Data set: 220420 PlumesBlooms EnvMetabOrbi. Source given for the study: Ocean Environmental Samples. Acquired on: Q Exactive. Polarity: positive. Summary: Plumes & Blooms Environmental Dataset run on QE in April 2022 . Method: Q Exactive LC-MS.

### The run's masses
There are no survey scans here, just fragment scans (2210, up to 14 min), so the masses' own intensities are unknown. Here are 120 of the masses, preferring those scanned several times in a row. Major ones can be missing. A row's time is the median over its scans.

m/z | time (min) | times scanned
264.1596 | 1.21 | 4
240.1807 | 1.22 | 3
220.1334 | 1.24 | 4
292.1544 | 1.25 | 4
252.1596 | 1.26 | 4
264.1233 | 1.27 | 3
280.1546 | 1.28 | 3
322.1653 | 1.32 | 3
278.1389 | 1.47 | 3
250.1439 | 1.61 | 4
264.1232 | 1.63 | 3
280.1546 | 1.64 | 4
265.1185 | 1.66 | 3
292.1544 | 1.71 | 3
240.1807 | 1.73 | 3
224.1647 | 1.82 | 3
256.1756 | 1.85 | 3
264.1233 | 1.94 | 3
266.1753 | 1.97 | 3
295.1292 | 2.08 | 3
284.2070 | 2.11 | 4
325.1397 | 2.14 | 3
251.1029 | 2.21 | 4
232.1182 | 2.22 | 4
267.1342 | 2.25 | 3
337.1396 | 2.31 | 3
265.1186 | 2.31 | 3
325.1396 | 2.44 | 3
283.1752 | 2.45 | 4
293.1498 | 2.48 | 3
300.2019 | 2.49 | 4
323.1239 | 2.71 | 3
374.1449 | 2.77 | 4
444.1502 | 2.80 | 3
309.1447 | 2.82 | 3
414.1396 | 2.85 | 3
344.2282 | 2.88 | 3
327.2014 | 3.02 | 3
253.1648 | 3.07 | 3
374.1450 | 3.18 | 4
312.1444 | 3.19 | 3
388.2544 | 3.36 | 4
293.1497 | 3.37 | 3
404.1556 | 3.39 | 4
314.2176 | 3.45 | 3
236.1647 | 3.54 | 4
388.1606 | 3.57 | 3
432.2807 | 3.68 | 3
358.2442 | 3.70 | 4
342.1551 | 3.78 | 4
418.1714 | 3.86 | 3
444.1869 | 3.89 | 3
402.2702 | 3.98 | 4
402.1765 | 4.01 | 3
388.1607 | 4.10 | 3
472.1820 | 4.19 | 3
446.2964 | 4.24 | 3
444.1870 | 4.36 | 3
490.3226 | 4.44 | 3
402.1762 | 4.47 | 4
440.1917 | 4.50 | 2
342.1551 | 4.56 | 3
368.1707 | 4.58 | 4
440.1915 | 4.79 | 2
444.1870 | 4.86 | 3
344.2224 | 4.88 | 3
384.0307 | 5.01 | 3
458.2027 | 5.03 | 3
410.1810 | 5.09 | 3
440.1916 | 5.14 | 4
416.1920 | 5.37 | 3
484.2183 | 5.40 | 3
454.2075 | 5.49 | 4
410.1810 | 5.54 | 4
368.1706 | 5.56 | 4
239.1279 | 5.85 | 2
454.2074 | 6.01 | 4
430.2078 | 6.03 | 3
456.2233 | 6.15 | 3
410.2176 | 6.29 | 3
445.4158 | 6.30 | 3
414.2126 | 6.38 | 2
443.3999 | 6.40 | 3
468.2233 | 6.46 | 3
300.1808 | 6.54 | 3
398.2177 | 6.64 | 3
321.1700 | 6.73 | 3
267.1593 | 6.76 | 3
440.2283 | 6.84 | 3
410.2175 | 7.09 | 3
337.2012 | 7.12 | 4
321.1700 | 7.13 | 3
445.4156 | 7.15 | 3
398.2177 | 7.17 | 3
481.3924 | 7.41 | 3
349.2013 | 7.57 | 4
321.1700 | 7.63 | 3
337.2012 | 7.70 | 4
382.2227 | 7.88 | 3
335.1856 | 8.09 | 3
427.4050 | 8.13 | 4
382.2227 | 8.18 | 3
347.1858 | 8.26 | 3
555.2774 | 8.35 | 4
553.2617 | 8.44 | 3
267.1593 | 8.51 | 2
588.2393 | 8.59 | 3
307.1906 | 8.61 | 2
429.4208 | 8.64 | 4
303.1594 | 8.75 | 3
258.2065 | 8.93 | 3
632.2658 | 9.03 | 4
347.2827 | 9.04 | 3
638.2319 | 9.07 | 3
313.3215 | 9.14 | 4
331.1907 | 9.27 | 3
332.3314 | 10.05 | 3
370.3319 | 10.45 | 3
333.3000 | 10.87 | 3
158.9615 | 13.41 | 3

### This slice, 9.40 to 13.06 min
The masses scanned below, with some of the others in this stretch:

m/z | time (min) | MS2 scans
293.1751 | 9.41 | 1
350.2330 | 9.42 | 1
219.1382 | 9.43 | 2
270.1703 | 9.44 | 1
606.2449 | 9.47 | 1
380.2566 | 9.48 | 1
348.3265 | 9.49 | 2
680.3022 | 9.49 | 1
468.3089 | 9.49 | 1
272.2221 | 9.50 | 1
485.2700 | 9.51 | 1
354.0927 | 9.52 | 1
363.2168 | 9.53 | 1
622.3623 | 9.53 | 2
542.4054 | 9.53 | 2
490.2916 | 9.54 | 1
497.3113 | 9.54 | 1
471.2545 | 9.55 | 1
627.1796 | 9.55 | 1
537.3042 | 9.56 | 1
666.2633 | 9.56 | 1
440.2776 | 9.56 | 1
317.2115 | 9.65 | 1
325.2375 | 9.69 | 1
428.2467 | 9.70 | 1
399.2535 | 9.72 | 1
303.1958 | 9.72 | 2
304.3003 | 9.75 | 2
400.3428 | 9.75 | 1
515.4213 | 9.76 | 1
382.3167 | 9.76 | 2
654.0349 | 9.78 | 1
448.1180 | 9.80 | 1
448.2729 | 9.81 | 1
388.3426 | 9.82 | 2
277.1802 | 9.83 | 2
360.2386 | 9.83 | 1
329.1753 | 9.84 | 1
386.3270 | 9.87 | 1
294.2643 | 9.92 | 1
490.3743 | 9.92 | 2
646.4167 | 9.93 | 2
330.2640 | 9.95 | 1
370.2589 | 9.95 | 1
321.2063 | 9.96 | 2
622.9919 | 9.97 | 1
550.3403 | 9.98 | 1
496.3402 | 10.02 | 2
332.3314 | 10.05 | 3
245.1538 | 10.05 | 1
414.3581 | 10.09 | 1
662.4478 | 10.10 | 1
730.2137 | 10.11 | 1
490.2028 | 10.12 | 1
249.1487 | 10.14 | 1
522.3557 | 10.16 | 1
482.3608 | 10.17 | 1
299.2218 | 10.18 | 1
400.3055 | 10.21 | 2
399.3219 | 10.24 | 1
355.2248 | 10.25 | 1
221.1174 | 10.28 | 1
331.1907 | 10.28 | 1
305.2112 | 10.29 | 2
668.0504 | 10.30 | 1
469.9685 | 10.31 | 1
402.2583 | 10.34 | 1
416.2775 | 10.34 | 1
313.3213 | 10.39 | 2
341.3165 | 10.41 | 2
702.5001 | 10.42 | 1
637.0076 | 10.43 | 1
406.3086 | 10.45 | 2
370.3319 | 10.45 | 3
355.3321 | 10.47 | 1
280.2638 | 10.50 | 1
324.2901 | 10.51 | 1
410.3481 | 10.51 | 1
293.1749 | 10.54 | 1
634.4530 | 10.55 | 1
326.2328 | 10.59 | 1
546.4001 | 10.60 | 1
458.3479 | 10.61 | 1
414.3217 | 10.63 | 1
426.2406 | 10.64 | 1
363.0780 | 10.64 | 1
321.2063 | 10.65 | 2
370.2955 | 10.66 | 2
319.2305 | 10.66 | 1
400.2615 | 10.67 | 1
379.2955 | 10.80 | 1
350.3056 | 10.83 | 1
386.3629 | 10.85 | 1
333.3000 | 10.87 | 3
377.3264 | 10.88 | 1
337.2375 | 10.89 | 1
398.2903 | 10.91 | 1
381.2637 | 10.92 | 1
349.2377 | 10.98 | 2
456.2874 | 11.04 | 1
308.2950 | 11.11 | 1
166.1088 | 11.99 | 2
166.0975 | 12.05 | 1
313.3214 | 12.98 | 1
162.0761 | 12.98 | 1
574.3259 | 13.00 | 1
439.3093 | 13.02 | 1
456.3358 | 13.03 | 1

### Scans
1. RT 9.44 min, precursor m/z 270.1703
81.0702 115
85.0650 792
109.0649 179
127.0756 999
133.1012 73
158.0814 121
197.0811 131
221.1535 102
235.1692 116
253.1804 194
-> Tentative composition C14H24NO4+. Another ion of the same compound would help confirm this.

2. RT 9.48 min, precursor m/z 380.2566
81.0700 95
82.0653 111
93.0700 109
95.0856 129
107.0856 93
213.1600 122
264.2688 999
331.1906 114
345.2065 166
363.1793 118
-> The ion is C18H39NO5P+. Some main peaks are unassigned, so the spectrum may be mixed.

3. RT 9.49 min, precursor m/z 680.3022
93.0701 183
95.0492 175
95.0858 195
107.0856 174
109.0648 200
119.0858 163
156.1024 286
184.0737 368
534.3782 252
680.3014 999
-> Low-mass fragments fit 156.1024 C8H14NO2+, 109.0648 C7H9O+, 95.0858 C7H11+, 95.0492 C6H7O+, 93.0701 C7H9+.

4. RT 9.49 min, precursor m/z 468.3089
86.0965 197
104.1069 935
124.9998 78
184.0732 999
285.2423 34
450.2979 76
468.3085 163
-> Assigned product ions: 184.0732 C5H15NO4P+, 104.1069 C5H14NO+, 86.0965 C5H12N+. Level 3: LPC 14:0 | C22H46NO7P | [M+H]+.

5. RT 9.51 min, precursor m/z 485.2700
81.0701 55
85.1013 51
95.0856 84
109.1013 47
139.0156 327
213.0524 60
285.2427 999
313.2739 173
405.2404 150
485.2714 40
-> Low-mass fragments fit 95.0856 C7H11+, 85.1013 C6H13+, 81.0701 C6H9+.

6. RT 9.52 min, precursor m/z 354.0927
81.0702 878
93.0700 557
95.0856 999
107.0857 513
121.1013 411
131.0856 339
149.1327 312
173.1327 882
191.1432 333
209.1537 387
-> Candidate ion formulas, none certain: C17H21ClNO3S+ 0.37. Low-mass fragments fit 121.1013 C9H13+, 107.0857 C8H11+, 95.0856 C7H11+, 93.0700 C7H9+, 81.0702 C6H9+.

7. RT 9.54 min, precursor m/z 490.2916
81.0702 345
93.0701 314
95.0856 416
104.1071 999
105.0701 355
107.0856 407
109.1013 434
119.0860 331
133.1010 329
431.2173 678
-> Comes out with scan 4, and the two masses fit one molecule, C22H46NO7P, as [M+H]+ there and [M+Na]+ here. Tentatively the lipid LPC 14:0 (C22H46NO7P, [M+Na]+). A better scan would help confirm this.

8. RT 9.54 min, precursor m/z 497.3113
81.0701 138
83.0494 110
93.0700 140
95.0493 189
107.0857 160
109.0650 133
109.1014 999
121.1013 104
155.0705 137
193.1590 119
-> Fragments: 155.0705 C8H11O3+, 109.1014 C8H13+, 107.0857 C8H11+, 95.0493 C6H7O+, 93.0700 C7H9+, 81.0701 C6H9+. Likely formula C27H44O8 ([M+H]+, ion C27H45O8+).

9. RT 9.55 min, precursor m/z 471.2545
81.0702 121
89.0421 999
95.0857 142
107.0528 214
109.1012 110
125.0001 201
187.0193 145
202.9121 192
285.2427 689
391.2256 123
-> Low-mass fragments fit 109.1012 C8H13+, 95.0857 C7H11+, 81.0702 C6H9+.

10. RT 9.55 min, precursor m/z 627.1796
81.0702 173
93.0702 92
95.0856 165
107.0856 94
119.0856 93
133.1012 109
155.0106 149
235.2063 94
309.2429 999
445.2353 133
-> Low-mass fragments fit 133.1012 C10H13+, 119.0856 C9H11+, 107.0856 C8H11+, 95.0856 C7H11+, 81.0702 C6H9+.

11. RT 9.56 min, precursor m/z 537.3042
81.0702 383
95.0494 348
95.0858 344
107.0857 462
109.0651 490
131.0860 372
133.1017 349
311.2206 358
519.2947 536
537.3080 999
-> Peaks explained: 519.2947 C29H43O8+, 109.0651 C7H9O+. Formula C29H44O9 ([M+H]+), rings plus double bonds: 8. No structure assigned.

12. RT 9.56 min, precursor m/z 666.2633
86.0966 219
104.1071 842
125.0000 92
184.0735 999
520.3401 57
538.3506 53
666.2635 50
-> Low-mass fragments fit 104.1071 C5H14NO+, 86.0966 C5H12N+.

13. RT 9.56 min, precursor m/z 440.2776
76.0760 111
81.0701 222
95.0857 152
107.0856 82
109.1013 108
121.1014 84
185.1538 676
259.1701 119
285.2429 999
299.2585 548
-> Peaks explained: 299.2585 C18H35O3+, 285.2429 C17H33O3+, 259.1701 C17H23O2+, 185.1538 C11H21O2+, 95.0857 C7H11+, 81.0701 C6H9+. Lipid: LPE 15:0 (C20H42NO7P, [M+H]+).

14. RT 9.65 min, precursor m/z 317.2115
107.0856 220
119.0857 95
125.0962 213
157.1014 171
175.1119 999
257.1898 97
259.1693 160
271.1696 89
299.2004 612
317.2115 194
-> Assigned product ions: 299.2004 C20H27O2+, 259.1693 C17H23O2+, 175.1119 C12H15O+, 157.1014 C12H13+, 125.0962 C8H13O+, 107.0856 C8H11+. The ion is C20H29O3+.

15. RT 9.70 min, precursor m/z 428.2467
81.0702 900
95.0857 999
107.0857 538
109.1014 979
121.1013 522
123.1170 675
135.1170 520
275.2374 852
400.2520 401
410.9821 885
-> Fragment formulas: 109.1014 C8H13+, 95.0857 C7H11+, 81.0702 C6H9+. Tentative composition C22H38NO5S+.

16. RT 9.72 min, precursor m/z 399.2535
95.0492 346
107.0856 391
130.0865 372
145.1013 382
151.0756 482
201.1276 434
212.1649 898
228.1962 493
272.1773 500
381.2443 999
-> Assigned product ions: 201.1276 C14H17O+, 151.0756 C9H11O2+, 107.0856 C8H11+. Tentative composition C25H35O4+.

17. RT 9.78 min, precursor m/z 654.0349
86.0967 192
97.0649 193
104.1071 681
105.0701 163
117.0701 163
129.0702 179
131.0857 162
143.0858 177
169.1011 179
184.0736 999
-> Low-mass fragments fit 169.1011 C13H13+, 129.0702 C10H9+, 104.1071 C5H14NO+, 97.0649 C6H9O+, 86.0967 C5H12N+.

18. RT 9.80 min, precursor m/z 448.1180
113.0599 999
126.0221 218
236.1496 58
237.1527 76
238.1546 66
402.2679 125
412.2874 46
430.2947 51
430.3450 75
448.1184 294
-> Candidate ion formulas, none certain: C20H22N3O7S+ 0.25. Low-mass fragments fit 113.0599 C6H9O2+.

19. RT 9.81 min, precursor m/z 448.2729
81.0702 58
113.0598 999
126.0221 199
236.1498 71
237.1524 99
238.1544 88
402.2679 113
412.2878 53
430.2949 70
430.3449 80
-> Assigned product ions: 402.2679 C21H40NO4S+, 237.1524 C11H25O3S+, 126.0221 C2H8NO3S+, 113.0598 C6H9O2+. C22H42NO6S+ fits the precursor's mass; [M+H]+ of C22H41NO6S. Structure not assigned.

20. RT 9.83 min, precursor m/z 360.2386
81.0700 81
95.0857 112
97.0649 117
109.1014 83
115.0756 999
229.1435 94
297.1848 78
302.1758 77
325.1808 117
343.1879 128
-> Tentative composition C18H34NO6+. Another ion of the same compound would help confirm this.

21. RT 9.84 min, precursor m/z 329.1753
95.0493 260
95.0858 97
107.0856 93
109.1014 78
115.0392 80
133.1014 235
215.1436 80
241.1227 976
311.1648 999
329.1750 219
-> Peaks explained: 311.1648 C20H23O3+, 241.1227 C16H17O2+, 95.0493 C6H7O+. The ion is C20H25O4+.

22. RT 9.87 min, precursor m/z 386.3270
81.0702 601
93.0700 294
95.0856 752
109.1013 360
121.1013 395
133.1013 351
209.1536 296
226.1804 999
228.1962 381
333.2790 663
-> Tentative composition C22H44NO4+.

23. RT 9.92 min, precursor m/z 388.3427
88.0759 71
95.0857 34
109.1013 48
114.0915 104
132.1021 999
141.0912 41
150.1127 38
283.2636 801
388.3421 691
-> Assigned ions: 283.2636 C18H35O2+, 132.1021 C6H14NO2+. Likely formula C22H45NO4 ([M+H]+, ion C22H46NO4+). Likely class: Fatty Acyls.
Candidates for C22H45NO4 [M+H]+, with the chance of each:
2-[bis(2-hydroxyethyl)amino]ethyl hexadecanoate, CCCCCCCCCCCCCCCC(=O)OCCN(CCO)CCO, p=43%
not listed, p=57%

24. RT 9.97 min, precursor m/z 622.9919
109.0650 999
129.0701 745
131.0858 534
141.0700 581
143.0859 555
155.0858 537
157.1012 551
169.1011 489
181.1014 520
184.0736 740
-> Low-mass fragments fit 157.1012 C12H13+, 143.0859 C11H11+, 141.0700 C11H9+, 129.0701 C10H9+, 109.0650 C7H9O+.

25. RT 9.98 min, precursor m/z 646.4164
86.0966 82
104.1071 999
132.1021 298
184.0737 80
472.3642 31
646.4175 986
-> Candidate ion formulas, none certain: C33H60NO11+ 0.80. Low-mass fragments fit 132.1021 C6H14NO2+, 104.1071 C5H14NO+, 86.0966 C5H12N+.

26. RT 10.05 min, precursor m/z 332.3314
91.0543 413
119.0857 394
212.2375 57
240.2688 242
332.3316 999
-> Fragments: 240.2688 C16H34N+, 119.0857 C9H11+, 91.0543 C7H7+. Tentative composition C23H42N+.

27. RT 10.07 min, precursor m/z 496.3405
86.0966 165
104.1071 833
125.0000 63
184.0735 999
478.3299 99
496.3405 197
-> Peaks explained: 478.3299 C24H49NO6P+, 184.0735 C5H15NO4P+, 125.0000 C2H6O4P+, 104.1071 C5H14NO+, 86.0966 C5H12N+. Lipid: LPC 16:0 (C24H50NO7P, [M+H]+).

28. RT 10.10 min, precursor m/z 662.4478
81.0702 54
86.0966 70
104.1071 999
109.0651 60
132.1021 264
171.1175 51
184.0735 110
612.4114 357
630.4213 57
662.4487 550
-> Candidate ion formulas, none certain: C34H64NO11+ 0.77. Assuming C34H64NO11+: fragments: 630.4213 C33H60NO10+, 612.4114 C33H58NO9+, 109.0651 C7H9O+.

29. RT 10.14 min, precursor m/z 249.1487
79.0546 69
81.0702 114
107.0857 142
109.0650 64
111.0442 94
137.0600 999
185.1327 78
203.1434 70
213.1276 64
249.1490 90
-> Peaks explained: 203.1434 C14H19O+, 185.1327 C14H17+, 137.0600 C8H9O2+, 111.0442 C6H7O2+, 107.0857 C8H11+, 81.0702 C6H9+. The ion is C15H21O3+.

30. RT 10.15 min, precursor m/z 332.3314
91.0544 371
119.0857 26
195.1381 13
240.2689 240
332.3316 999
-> The ion is C23H42N+. Likely class: Benzene and substituted derivatives.

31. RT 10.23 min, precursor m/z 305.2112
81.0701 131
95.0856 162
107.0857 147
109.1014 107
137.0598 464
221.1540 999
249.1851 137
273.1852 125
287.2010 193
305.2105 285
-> Peaks explained: 287.2010 C19H27O2+, 221.1540 C14H21O2+, 137.0598 C8H9O2+. The ion is C19H29O3+.

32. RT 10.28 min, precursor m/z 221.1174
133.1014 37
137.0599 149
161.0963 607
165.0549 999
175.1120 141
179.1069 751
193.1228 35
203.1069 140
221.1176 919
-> Assigned ions: 179.1069 C11H15O2+, 165.0549 C9H9O3+. The ion is C13H17O3+.

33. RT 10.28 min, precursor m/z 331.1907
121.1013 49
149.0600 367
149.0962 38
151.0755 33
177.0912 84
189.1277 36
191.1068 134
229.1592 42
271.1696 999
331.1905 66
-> Assigned ions: 271.1696 C18H23O2+, 229.1592 C16H21O+, 191.1068 C12H15O2+, 177.0912 C11H13O2+, 149.0600 C9H9O2+, 121.1013 C9H13+. Likely formula C20H26O4 ([M+H]+, ion C20H27O4+).

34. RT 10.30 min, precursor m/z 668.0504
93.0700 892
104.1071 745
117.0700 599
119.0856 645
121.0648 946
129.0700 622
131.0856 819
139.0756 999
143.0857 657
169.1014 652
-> Candidate ion formulas, none certain: C27H19NNaO18+ 0.13. Low-mass fragments fit 139.0756 C8H11O2+, 131.0856 C10H11+, 121.0648 C8H9O+, 104.1071 C5H14NO+, 93.0700 C7H9+.

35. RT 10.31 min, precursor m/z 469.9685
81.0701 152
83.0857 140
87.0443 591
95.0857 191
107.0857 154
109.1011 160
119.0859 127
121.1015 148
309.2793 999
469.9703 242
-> Low-mass fragments fit 109.1011 C8H13+, 107.0857 C8H11+, 95.0857 C7H11+, 87.0443 C4H7O2+, 81.0701 C6H9+.

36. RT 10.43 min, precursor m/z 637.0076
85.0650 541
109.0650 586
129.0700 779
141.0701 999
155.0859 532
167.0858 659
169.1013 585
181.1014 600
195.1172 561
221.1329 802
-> Low-mass fragments fit 169.1013 C13H13+, 167.0858 C13H11+, 141.0701 C11H9+, 129.0700 C10H9+, 109.0650 C7H9O+.

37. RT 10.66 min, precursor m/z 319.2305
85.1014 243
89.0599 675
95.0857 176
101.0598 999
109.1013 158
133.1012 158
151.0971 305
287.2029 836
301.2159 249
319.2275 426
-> Likely formula C17H34O3S ([M+H]+, ion C17H35O3S+). Likely class: Fatty Acyls. A better scan would help confirm this.
Candidates for C17H34O3S [M+H]+, with the chance of each:
methyl 3-dodecylsulfinylbutanoate, CCCCCCCCCCCCS(=O)C(C)CC(=O)OC, p=17%
methyl 3-dodecylsulfinyl-2-methylpropanoate, CCCCCCCCCCCCS(=O)CC(C)C(=O)OC, p=12%
not listed, p=71%

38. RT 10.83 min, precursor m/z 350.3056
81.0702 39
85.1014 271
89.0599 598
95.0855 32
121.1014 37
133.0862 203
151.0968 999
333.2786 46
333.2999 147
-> Assigned ions: 333.2786 C22H37O2+, 85.1014 C6H13+. Tentative composition C22H40NO2+. Some main peaks are unassigned, so the spectrum may be mixed.

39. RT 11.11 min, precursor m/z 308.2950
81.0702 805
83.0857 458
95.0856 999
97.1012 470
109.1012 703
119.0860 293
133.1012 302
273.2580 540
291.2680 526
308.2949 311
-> Fragment formulas: 95.0856 C7H11+, 81.0702 C6H9+. Likely formula C20H37NO ([M+H]+, ion C20H38NO+).

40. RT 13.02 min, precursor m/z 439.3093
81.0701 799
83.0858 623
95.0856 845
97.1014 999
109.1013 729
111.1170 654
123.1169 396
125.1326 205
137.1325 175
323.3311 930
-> Candidate ion formulas, none certain: C22H47O6S+ 0.17. Low-mass fragments fit 111.1170 C8H15+, 109.1013 C8H13+, 97.1014 C7H13+, 95.0856 C7H11+, 81.0701 C6H9+.

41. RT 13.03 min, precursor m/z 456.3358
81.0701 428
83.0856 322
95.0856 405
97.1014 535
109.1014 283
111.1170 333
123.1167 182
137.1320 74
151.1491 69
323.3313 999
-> Low-mass fragments fit 111.1170 C8H15+, 97.1014 C7H13+, 95.0856 C7H11+, 83.0856 C6H11+, 81.0701 C6H9+.

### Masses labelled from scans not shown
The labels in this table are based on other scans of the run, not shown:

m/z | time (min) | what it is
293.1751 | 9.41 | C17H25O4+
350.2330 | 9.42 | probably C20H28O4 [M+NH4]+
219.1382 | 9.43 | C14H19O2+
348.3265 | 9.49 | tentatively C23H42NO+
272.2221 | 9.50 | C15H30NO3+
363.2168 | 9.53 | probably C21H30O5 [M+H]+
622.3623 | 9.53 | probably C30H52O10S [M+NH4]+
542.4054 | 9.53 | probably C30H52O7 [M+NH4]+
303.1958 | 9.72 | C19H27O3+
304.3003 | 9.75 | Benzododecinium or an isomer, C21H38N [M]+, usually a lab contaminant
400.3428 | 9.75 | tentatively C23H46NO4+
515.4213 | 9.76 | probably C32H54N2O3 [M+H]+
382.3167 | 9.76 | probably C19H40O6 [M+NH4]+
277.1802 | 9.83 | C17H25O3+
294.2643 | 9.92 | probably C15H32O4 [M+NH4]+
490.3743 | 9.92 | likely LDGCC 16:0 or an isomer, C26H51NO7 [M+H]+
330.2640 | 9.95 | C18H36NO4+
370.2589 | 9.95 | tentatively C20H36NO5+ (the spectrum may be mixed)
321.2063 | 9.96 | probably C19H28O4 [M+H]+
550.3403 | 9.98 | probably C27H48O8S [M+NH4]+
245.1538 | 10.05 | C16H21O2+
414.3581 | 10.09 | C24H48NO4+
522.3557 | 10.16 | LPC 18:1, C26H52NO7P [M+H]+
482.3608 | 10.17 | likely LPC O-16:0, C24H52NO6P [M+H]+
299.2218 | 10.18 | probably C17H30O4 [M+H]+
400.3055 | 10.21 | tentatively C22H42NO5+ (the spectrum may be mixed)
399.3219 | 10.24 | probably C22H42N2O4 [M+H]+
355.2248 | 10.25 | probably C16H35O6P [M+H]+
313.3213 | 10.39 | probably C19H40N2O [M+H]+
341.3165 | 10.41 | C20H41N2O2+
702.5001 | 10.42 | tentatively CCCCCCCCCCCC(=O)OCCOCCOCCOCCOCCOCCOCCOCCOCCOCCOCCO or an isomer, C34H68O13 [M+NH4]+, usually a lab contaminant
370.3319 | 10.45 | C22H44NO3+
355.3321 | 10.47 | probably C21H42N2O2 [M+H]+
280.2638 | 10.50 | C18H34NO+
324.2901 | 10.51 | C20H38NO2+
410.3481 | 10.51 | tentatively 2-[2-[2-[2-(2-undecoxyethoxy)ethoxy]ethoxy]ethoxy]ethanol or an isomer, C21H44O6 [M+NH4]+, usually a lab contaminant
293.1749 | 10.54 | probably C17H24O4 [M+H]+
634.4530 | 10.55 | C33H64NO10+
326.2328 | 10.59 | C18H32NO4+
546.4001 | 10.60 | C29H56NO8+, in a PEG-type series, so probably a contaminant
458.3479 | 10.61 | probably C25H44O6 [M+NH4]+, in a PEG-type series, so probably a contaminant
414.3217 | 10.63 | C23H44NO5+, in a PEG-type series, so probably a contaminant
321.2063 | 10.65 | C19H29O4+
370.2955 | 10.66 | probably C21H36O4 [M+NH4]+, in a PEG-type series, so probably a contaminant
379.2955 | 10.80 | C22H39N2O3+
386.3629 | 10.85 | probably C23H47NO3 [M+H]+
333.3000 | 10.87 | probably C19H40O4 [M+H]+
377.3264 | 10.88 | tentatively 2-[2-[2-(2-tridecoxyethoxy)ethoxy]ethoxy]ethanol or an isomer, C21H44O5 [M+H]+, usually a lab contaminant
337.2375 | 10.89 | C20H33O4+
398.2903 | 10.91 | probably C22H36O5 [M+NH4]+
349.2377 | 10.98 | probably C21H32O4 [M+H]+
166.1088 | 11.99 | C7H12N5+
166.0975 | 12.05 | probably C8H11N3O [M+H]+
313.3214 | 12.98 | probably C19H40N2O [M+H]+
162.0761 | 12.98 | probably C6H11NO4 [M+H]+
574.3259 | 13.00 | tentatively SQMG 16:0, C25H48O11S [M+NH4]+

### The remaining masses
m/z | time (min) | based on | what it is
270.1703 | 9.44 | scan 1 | tentatively C14H24NO4+
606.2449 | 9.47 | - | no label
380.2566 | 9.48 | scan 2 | probably C18H39NO5P+ (the spectrum may be mixed)
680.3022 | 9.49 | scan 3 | no label
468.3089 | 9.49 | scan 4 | LPC 14:0, C22H46NO7P [M+H]+
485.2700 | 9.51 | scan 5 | no label
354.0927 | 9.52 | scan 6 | no label
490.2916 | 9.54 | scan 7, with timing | probably [M+Na]+ of the molecule that gives 468.3089 (LPC 14:0)
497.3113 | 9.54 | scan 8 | probably C27H44O8 [M+H]+
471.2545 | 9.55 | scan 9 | no label
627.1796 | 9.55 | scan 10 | no label
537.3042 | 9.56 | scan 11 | probably C29H44O9 [M+H]+
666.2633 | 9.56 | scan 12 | no label
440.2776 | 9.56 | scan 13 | LPE 15:0, C20H42NO7P [M+H]+
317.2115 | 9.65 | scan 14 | C20H29O3+
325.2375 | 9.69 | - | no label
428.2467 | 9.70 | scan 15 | tentatively C22H38NO5S+
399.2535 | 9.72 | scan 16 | tentatively C25H35O4+
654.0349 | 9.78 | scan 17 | no label
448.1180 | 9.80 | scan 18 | no label
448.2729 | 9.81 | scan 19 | probably C22H41NO6S [M+H]+
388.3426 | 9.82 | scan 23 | probably C22H45NO4 [M+H]+
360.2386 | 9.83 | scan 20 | tentatively C18H34NO6+
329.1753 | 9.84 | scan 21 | C20H25O4+
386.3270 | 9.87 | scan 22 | tentatively C22H44NO4+
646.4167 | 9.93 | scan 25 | no label
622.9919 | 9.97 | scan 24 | no label
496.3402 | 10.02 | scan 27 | LPC 16:0, C24H50NO7P [M+H]+
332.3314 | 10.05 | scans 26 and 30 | tentatively C23H42N+
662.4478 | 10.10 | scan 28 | no label
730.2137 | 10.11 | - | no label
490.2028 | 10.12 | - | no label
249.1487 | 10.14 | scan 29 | C15H21O3+
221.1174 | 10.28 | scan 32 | C13H17O3+
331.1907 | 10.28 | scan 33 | probably C20H26O4 [M+H]+
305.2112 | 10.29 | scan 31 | C19H29O3+
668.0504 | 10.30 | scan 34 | no label
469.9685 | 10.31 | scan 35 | no label
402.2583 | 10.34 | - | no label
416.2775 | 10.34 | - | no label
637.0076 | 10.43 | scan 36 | no label
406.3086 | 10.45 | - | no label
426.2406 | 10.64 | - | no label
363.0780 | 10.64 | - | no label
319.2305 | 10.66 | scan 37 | probably C17H34O3S [M+H]+
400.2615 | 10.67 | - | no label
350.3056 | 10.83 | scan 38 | tentatively C22H40NO2+ (the spectrum may be mixed)
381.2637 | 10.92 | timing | probably [M+H]+ of the molecule that gives 398.2903 (C22H36O5)
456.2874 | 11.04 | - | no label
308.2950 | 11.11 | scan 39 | probably C20H37NO [M+H]+
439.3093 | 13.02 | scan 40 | no label
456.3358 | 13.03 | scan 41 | no label

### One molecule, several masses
- At 9.49 min, 2 masses probably come from one molecule, LPC 14:0 (C22H46NO7P): 468.3089 [M+H]+ and 490.2916 [M+Na]+.
- At 10.91 min, 2 masses probably come from one molecule, C22H36O5: 398.2903 [M+NH4]+ and 381.2637 [M+H]+.